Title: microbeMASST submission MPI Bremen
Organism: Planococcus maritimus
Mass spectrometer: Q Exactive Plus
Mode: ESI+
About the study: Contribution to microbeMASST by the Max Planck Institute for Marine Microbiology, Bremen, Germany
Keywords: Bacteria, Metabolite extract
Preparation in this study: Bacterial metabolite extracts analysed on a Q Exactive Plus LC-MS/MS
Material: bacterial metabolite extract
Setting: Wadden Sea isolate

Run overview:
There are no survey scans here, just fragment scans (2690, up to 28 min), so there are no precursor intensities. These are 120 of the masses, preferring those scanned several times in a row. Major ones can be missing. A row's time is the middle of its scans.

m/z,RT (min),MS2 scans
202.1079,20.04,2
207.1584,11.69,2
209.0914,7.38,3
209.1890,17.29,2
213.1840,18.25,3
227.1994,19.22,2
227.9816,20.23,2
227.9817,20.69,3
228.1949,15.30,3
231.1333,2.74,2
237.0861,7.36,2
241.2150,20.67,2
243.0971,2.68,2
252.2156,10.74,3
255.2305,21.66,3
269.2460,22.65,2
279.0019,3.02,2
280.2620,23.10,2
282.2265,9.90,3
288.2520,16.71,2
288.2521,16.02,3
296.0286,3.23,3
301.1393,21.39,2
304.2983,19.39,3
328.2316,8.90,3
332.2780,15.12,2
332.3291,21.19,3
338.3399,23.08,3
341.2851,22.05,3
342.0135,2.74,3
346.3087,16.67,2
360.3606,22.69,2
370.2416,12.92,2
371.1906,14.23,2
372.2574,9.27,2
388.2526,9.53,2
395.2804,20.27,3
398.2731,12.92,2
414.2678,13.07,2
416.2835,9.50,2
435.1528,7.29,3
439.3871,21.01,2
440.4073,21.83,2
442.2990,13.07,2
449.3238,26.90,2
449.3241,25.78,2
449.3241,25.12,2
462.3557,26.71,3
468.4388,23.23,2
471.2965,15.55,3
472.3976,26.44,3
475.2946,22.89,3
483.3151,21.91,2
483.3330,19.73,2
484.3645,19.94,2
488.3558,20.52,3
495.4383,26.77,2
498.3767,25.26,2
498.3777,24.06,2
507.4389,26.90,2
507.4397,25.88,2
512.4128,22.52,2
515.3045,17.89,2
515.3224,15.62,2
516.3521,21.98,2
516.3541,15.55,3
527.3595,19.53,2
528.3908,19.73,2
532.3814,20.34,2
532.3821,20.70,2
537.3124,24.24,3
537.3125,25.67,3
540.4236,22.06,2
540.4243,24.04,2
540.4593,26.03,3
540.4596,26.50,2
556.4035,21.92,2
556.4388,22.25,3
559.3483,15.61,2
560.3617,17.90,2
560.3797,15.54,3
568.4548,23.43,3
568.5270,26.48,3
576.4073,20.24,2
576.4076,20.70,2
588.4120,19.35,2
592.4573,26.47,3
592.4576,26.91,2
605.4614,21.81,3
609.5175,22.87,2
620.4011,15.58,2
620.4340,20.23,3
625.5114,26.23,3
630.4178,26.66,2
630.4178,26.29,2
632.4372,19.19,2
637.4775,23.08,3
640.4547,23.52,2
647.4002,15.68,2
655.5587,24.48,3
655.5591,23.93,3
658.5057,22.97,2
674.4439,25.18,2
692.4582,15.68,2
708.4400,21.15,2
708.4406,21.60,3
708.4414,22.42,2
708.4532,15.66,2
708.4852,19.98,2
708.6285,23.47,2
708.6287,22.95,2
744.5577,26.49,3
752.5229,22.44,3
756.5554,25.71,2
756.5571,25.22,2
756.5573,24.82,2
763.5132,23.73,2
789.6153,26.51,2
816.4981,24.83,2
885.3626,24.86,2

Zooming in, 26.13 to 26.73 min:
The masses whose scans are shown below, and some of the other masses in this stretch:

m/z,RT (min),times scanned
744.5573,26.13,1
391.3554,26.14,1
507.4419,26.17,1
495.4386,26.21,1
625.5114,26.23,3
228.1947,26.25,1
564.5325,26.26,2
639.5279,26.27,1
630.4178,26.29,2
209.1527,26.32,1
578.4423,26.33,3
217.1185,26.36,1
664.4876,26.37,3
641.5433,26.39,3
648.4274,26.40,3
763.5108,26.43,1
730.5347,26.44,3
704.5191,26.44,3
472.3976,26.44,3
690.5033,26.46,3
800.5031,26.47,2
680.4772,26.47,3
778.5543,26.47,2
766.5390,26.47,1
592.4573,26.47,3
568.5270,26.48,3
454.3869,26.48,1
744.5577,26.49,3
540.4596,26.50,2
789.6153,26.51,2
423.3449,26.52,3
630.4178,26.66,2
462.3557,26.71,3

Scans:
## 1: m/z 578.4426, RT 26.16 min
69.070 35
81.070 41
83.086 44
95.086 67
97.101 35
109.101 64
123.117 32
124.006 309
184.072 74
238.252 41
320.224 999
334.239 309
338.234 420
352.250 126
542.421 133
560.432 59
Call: Ion C31H64NO6S+, likely [M+H]+ of C31H63NO6S; structure open. Confidence 0.99. Class: Fatty Acyls.
Candidates for C31H63NO6S [M+H]+, with the chance of each: CCCCCCCCCCCCCC(O)C(=O)NC(CS(=O)(=O)O)C(O)CCCCCCCCCCCCC, p=0.12 | CC(C)CCCCCCCCCCC(O)C(=O)NC(CS(=O)(=O)O)C(O)CCCCCCCCCCC(C)C (in silico), p=0.08 | other, p=0.80
Fragment ions: 560.432 C31H62NO5S+ (H2O lost) | 542.421 C31H60NO4S+ (2 H2O lost) | 352.250 C17H38NO4S+ | 338.234 C16H36NO4S+ | 334.239 C17H36NO3S+ | 320.224 C16H34NO3S+ | 238.252 C16H32N+ | 124.006 C2H6NO3S+ | 109.101 C8H13+ | 95.086 C7H11+ | 83.086 C6H11+ | 81.070 C6H9+

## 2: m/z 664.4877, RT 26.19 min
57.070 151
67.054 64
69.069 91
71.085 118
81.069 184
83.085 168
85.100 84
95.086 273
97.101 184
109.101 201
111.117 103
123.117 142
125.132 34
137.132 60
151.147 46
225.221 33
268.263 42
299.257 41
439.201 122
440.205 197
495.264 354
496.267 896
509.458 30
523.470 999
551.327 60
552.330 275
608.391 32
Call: Lipid: PE 30:0 (C35H70NO8P, [M+H]+).
Fragment ions: 523.470 C33H63O4+ | 299.257 C18H35O3+ | 268.263 C17H34NO+ | 151.147 C11H19+ | 137.132 C10H17+ | 123.117 C9H15+ | 111.117 C8H15+ | 109.101 C8H13+ | 97.101 C7H13+ | 95.086 C7H11+ | 85.100 C6H13+ | 83.085 C6H11+ | 81.069 C6H9+ | 71.085 C5H11+ | 69.069 C5H9+ | 67.054 C5H7+ | 57.070 C4H9+

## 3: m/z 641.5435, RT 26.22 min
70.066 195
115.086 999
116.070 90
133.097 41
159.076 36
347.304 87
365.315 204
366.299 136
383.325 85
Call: Ion C37H73N2O6+, likely [M+H]+ of C37H72N2O6; structure open. Confidence 0.92. Class: Carboxylic acids and derivatives.
Candidates for C37H72N2O6 [M+H]+, with the chance of each: CC(C)CCCCCCCCCCCC(CC(=O)NC(CCCN)C(=O)O)OC(=O)CC(O)CCCCCCCCCC(C)C (in silico), p=0.12 | CC(C)CCCCCCCCCCCC(O)CC(=O)NC(CCCN)C(=O)OC(CCCCCCCCCC(C)C)CC(=O)O (in silico), p=0.04 | other, p=0.84
Fragment ions: 383.325 C22H43N2O3+ | 366.299 C22H40NO3+ | 365.315 C22H41N2O2+ | 347.304 C22H39N2O+ | 133.097 C5H13N2O2+ | 116.070 C5H10NO2+ | 115.086 C5H11N2O+ | 70.066 C4H8N+

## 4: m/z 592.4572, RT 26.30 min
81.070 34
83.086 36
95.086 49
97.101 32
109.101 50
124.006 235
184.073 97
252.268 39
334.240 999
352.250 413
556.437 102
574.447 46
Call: Ion C32H66NO6S+, likely [M+H]+ of C32H65NO6S; structure open. Confidence 0.95. Class: Fatty Acyls.
Candidates for C32H65NO6S [M+H]+, with the chance of each: CC(C)CCCCCCCCCCCC(O)C(CS(=O)(=O)O)NC(=O)C(O)CCCCCCCCCCC(C)C, p=0.23 | CCCCCCCCCCCCCCC(O)C(CS(=O)(=O)O)NC(=O)C(O)CCCCCCCCCCCCC, p=0.03 | other, p=0.74
Fragment ions: 574.447 C32H64NO5S+ (H2O lost) | 556.437 C32H62NO4S+ (2 H2O lost) | 352.250 C17H38NO4S+ | 334.240 C17H36NO3S+ | 124.006 C2H6NO3S+ | 109.101 C8H13+ | 95.086 C7H11+

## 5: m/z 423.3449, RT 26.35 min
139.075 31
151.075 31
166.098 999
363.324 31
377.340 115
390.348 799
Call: Ion formula probably C26H47O4+. Confidence 0.61.
Fragment ions: 377.340 C25H45O2+ (CH2O2 lost) | 166.098 C10H14O2+•

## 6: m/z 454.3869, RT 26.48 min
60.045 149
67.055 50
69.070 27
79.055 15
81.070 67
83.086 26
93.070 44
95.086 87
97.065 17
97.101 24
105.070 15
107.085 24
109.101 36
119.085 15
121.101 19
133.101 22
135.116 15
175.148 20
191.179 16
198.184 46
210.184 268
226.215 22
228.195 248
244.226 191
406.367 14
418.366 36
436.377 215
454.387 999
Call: Ion formula C27H52NO4+; adduct and structure open. Confidence 0.99.
Fragment ions: 454.387 precursor | 436.377 C27H50NO3+ (H2O lost) | 418.366 C27H48NO2+ (2 H2O lost) | 406.367 C26H48NO2+ (CH4O2 lost) | 244.226 C14H30NO2+ | 228.195 C13H26NO2+ | 226.215 C14H28NO+ | 210.184 C13H24NO+ | 198.184 C12H24NO+ | 191.179 C14H23+ | 175.148 C13H19+ | 135.116 C10H15+ | 133.101 C10H13+ | 121.101 C9H13+ | 119.085 C9H11+ | 109.101 C8H13+ | 107.085 C8H11+ | 105.070 C8H9+ | 97.101 C7H13+ | 97.065 C6H9O+ | 95.086 C7H11+ | 93.070 C7H9+ | 83.086 C6H11+ | 81.070 C6H9+ | 79.055 C6H7+ | 69.070 C5H9+ | 67.055 C5H7+ | 60.045 C2H6NO+

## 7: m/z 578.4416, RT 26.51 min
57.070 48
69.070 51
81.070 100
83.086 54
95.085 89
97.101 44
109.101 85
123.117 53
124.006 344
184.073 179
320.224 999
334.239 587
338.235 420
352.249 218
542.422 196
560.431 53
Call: Ion C31H64NO6S+, likely [M+H]+ of C31H63NO6S; structure open. Confidence 0.98.
Candidates for C31H63NO6S [M+H]+, with the chance of each: CCCCCCCCCCCCCC(O)C(=O)NC(CS(=O)(=O)O)C(O)CCCCCCCCCCCCC, p=0.12 | CC(C)CCCCCCCCCCC(O)C(=O)NC(CS(=O)(=O)O)C(O)CCCCCCCCCCC(C)C (in silico), p=0.08 | other, p=0.80
Fragment ions: 542.422 C31H60NO4S+ (2 H2O lost) | 338.235 C16H36NO4S+ | 334.239 C17H36NO3S+ | 320.224 C16H34NO3S+ | 124.006 C2H6NO3S+ | 123.117 C9H15+ | 109.101 C8H13+ | 97.101 C7H13+ | 95.085 C7H11+ | 83.086 C6H11+ | 81.070 C6H9+ | 69.070 C5H9+ | 57.070 C4H9+

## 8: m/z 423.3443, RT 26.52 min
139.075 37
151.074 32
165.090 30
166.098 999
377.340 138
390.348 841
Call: Ion formula probably C26H47O4+. Confidence 0.61.
Fragment ions: 377.340 C25H45O2+ (CH2O2 lost) | 166.098 C10H14O2+•

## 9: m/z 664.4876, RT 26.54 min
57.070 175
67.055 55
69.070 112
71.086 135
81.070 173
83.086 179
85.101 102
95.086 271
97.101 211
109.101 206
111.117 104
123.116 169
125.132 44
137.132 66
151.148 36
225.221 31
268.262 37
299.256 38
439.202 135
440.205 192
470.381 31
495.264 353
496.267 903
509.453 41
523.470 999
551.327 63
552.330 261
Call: Lipid: PE 30:0 (C35H70NO8P, [M+H]+).
Fragment ions: 523.470 C33H63O4+ | 137.132 C10H17+ | 125.132 C9H17+ | 123.116 C9H15+ | 111.117 C8H15+ | 109.101 C8H13+ | 97.101 C7H13+ | 95.086 C7H11+ | 85.101 C6H13+ | 83.086 C6H11+ | 81.070 C6H9+ | 71.086 C5H11+ | 69.070 C5H9+ | 67.055 C5H7+ | 57.070 C4H9+

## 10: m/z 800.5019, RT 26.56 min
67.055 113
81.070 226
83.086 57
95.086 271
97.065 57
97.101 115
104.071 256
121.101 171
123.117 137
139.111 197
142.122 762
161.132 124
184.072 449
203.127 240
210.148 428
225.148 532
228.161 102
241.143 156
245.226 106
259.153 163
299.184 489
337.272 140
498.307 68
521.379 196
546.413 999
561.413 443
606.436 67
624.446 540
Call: Tentatively the lipid PS 36:4;O (C42H74NO11P, [M+H]+). Confidence 0.52.
Fragment ions: 624.446 C35H62NO8+ | 606.436 C35H60NO7+ | 561.413 C34H57O6+ | 546.413 C33H56NO5+ | 498.307 C26H44NO8+ | 337.272 C21H37O3+ | 299.184 C16H27O5+ | 259.153 C13H23O5+ | 245.226 C18H29+ | 241.143 C13H21O4+ | 225.148 C13H21O3+ | 210.148 C12H20NO2+ | 203.127 C10H19O4+ | 184.072 C5H15NO4P+ | 161.132 C12H17+ | 142.122 C8H16NO+ | 139.111 C9H15O+ | 123.117 C9H15+ | 121.101 C9H13+ | 104.071 C4H10NO2+ | 97.101 C7H13+ | 97.065 C6H9O+ | 95.086 C7H11+ | 83.086 C6H11+ | 81.070 C6H9+ | 67.055 C5H7+

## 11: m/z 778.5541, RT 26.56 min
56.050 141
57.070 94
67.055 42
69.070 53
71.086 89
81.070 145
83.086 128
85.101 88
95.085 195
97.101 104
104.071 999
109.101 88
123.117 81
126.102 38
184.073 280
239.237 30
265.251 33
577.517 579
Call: Ion formula probably C41H81NO10P+. Confidence 0.81.
Candidates for C41H80NO10P [M+H]+, with the chance of each: CCCCCCCCC=CCCCCCCCC(=O)OC(COC(=O)CCCCCCCCCCCCCCC)COP(=O)(O)OCC(N)(CO)CO, p=0.18 | CCCCCCCCC=CCCCCCCCC(=O)OCC(COP(=O)(O)OCC(N)(CO)CO)OC(=O)CCCCCCCCCCCCCCC, p=0.07 | other, p=0.75
Fragment ions: 577.517 C37H69O4+ | 184.073 C5H15NO4P+ | 123.117 C9H15+ | 109.101 C8H13+ | 104.071 C4H10NO2+ | 97.101 C7H13+ | 95.085 C7H11+ | 85.101 C6H13+ | 83.086 C6H11+ | 81.070 C6H9+ | 71.086 C5H11+ | 69.070 C5H9+ | 67.055 C5H7+ | 57.070 C4H9+ | 56.050 C3H6N+

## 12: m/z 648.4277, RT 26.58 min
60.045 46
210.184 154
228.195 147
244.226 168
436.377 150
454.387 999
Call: Ranked ion formulas (unconfirmed): C33H62NO11+ 0.60. The first would be C33H58O11 as [M+NH4]+. Under C33H62NO11+: assigned ions: 454.387 C27H52NO4+, 436.377 C27H50NO3+, 244.226 C14H30NO2+, 228.195 C13H26NO2+, 210.184 C13H24NO+.

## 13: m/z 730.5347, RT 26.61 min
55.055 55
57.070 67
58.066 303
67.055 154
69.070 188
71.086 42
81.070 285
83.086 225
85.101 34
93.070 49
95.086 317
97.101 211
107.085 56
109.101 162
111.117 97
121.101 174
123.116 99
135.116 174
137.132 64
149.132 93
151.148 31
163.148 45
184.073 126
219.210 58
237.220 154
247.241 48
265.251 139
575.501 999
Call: Ion C40H77NO8P+, likely [M+H]+ of C40H76NO8P; structure open. Confidence 0.99.
Candidates for C40H76NO8P [M+H]+, with the chance of each: PE-NMe(18:1(11Z)/16:1(9Z)), CCCCCCC=CCCCCCCCCCC(=O)OCC(COP(=O)(O)OCCNC)OC(=O)CCCCCCCC=CCCCCCC, p=0.17 | PE-NMe(16:1(9Z)/18:1(9Z)), CCCCCCC=CCCCCCCCC(=O)OCC(COP(=O)(O)OCCNC)OC(=O)CCCCCCCC=CCCCCCCCC, p=0.15 | other, p=0.68
Fragment ions: 575.501 C37H67O4+ | 265.251 C18H33O+ | 237.220 C16H29O+ | 219.210 C16H27+ | 184.073 C5H15NO4P+ | 163.148 C12H19+ | 149.132 C11H17+ | 137.132 C10H17+ | 135.116 C10H15+ | 123.116 C9H15+ | 121.101 C9H13+ | 111.117 C8H15+ | 109.101 C8H13+ | 107.085 C8H11+ | 97.101 C7H13+ | 95.086 C7H11+ | 93.070 C7H9+ | 83.086 C6H11+ | 81.070 C6H9+ | 71.086 C5H11+ | 69.070 C5H9+ | 67.055 C5H7+ | 58.066 C3H8N+ | 57.070 C4H9+ | 55.055 C4H7+

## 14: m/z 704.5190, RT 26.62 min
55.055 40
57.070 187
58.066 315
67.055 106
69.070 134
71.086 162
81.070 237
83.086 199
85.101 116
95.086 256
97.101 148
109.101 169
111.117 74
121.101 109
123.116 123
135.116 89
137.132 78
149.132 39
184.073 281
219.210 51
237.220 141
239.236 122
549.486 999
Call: Ion C38H75NO8P+, likely [M+H]+ of C38H74NO8P; structure open. Confidence 1.00. Class: Glycerophospholipids.
Candidates for C38H74NO8P [M+H]+, with the chance of each: CCCCCCC=CCCCCCCCC(=O)OC(COC(=O)CCCCCCCCCCCCCCC)COP(=O)(O)OCCNC, p=0.45 | CCCCC=CCCCCCCCC(=O)OC(COC(=O)CCCCCCCCCCCCCCCCC)COP(=O)(O)OCCNC, p=0.03 | other, p=0.52
Fragment ions: 549.486 C35H65O4+ | 239.236 C16H31O+ | 237.220 C16H29O+ | 219.210 C16H27+ | 184.073 C5H15NO4P+ | 137.132 C10H17+ | 135.116 C10H15+ | 123.116 C9H15+ | 121.101 C9H13+ | 111.117 C8H15+ | 109.101 C8H13+ | 97.101 C7H13+ | 95.086 C7H11+ | 85.101 C6H13+ | 83.086 C6H11+ | 81.070 C6H9+ | 71.086 C5H11+ | 69.070 C5H9+ | 67.055 C5H7+ | 58.066 C3H8N+ | 57.070 C4H9+

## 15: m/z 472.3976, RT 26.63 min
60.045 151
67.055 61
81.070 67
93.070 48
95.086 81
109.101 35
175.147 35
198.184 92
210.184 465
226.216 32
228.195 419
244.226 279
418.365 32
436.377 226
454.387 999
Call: Probably Cer 27:1;O4, C27H53NO5, as [M+H]+. Confidence 0.74.
Fragment ions: 454.387 C27H52NO4+ (H2O lost) | 436.377 C27H50NO3+ (2 H2O lost) | 244.226 C14H30NO2+ | 228.195 C13H26NO2+ | 210.184 C13H24NO+ | 198.184 C12H24NO+ | 95.086 C7H11+ | 93.070 C7H9+ | 81.070 C6H9+ | 67.055 C5H7+ | 60.045 C2H6NO+

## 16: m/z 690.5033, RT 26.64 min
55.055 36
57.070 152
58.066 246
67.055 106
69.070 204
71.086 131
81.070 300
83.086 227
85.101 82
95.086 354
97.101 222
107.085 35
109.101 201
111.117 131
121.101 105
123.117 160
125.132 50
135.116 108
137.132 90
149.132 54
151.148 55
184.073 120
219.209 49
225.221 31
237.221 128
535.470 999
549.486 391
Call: Ion formula C37H73NO8P+; adduct and structure open. Confidence 1.00. Class: Glycerophospholipids.
Fragment ions: 549.486 C35H65O4+ | 535.470 C34H63O4+ | 237.221 C16H29O+ | 219.209 C16H27+ | 184.073 C5H15NO4P+ | 151.148 C11H19+ | 149.132 C11H17+ | 137.132 C10H17+ | 135.116 C10H15+ | 125.132 C9H17+ | 123.117 C9H15+ | 121.101 C9H13+ | 111.117 C8H15+ | 109.101 C8H13+ | 97.101 C7H13+ | 95.086 C7H11+ | 85.101 C6H13+ | 83.086 C6H11+ | 81.070 C6H9+ | 71.086 C5H11+ | 69.070 C5H9+ | 67.055 C5H7+ | 58.066 C3H8N+ | 57.070 C4H9+

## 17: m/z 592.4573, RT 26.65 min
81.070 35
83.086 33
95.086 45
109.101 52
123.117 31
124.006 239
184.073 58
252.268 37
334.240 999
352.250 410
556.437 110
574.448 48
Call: Ion C32H66NO6S+, likely [M+H]+ of C32H65NO6S; structure open. Confidence 0.96.
Candidates for C32H65NO6S [M+H]+, with the chance of each: CC(C)CCCCCCCCCCCC(O)C(CS(=O)(=O)O)NC(=O)C(O)CCCCCCCCCCC(C)C, p=0.23 | CCCCCCCCCCCCCCC(O)C(CS(=O)(=O)O)NC(=O)C(O)CCCCCCCCCCCCC, p=0.03 | other, p=0.74
Fragment ions: 574.448 C32H64NO5S+ (H2O lost) | 556.437 C32H62NO4S+ (2 H2O lost) | 352.250 C17H38NO4S+ | 334.240 C17H36NO3S+ | 124.006 C2H6NO3S+ | 109.101 C8H13+ | 95.086 C7H11+

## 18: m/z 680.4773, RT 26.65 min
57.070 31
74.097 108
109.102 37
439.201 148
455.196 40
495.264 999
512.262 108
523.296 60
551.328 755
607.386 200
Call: Ion formula C42H67NO4P+; adduct and structure open. Another ion of the same compound would help confirm this. Confidence 0.92.
Fragment ions: 551.328 C34H48O4P+ | 523.296 C32H44O4P+ | 495.264 C30H40O4P+ | 439.201 C26H32O4P+

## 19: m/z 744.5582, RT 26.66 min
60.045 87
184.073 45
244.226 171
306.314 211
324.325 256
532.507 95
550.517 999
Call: Ion C41H78NO10+, likely [M+H]+ of C41H77NO10; structure open. Confidence 0.92.
Fragment ions: 550.517 C35H68NO3+ | 532.507 C35H66NO2+ | 324.325 C21H42NO+ | 306.314 C21H40N+ | 244.226 C14H30NO2+ | 60.045 C2H6NO+

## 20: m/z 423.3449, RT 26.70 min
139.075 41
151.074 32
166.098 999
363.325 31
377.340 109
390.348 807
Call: Ion formula probably C26H47O4+. Confidence 0.61.
Fragment ions: 377.340 C25H45O2+ (CH2O2 lost) | 166.098 C10H14O2+• | 139.075 C8H11O2+

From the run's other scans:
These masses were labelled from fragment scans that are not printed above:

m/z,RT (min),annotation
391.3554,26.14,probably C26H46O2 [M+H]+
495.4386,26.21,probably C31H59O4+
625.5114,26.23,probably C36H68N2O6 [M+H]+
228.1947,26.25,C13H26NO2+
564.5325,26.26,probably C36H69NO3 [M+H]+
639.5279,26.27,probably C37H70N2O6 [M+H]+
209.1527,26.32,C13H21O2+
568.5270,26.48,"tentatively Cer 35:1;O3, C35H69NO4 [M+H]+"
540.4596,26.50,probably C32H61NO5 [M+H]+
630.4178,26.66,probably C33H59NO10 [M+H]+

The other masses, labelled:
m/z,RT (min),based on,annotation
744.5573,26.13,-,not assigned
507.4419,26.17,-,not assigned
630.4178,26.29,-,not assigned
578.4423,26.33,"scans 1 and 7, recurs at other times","probably C31H63NO6S [M+H]+ (perhaps background, or a peak's tail)"
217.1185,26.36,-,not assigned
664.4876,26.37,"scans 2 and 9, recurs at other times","PE 30:0, C35H70NO8P [M+H]+ (perhaps background, or a peak's tail)"
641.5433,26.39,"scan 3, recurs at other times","probably C37H72N2O6 [M+H]+ (perhaps background, or a peak's tail)"
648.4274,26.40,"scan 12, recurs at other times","not assigned (perhaps background, or a peak's tail)"
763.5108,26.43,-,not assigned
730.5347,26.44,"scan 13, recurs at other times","probably C40H76NO8P [M+H]+ (perhaps background, or a peak's tail)"
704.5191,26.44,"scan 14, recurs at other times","probably C38H74NO8P [M+H]+ (perhaps background, or a peak's tail)"
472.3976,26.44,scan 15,"likely Cer 27:1;O4, C27H53NO5 [M+H]+"
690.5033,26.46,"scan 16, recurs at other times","C37H73NO8P+ (perhaps background, or a peak's tail)"
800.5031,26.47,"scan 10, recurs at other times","tentatively PS 36:4;O, C42H74NO11P [M+H]+ (perhaps background, or a peak's tail)"
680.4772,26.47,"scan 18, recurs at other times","probably C42H67NO4P+ (perhaps background, or a peak's tail)"
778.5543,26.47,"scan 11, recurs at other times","tentatively C41H81NO10P+ (perhaps background, or a peak's tail)"
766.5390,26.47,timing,probably [M+Na]+ of the molecule that gives 744.5577 (C41H77NO10)
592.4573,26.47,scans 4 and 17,probably C32H65NO6S [M+H]+
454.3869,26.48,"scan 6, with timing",probably [M+H-H2O]+ of the molecule that gives 472.3976 (likely Cer 27:1;O4)
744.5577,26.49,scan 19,probably C41H77NO10 [M+H]+
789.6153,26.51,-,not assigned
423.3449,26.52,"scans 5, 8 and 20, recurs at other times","tentatively C26H47O4+ (perhaps background, or a peak's tail)"
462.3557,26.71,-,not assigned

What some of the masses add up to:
- At 26.44 min, 2 masses probably come from one molecule, likely Cer 27:1;O4 (C27H53NO5): 472.3976 [M+H]+ and 454.3869 [M+H-H2O]+.
- At 26.49 min, 2 masses probably come from one molecule, C41H77NO10: 744.5577 [M+H]+ and 766.5390 [M+Na]+.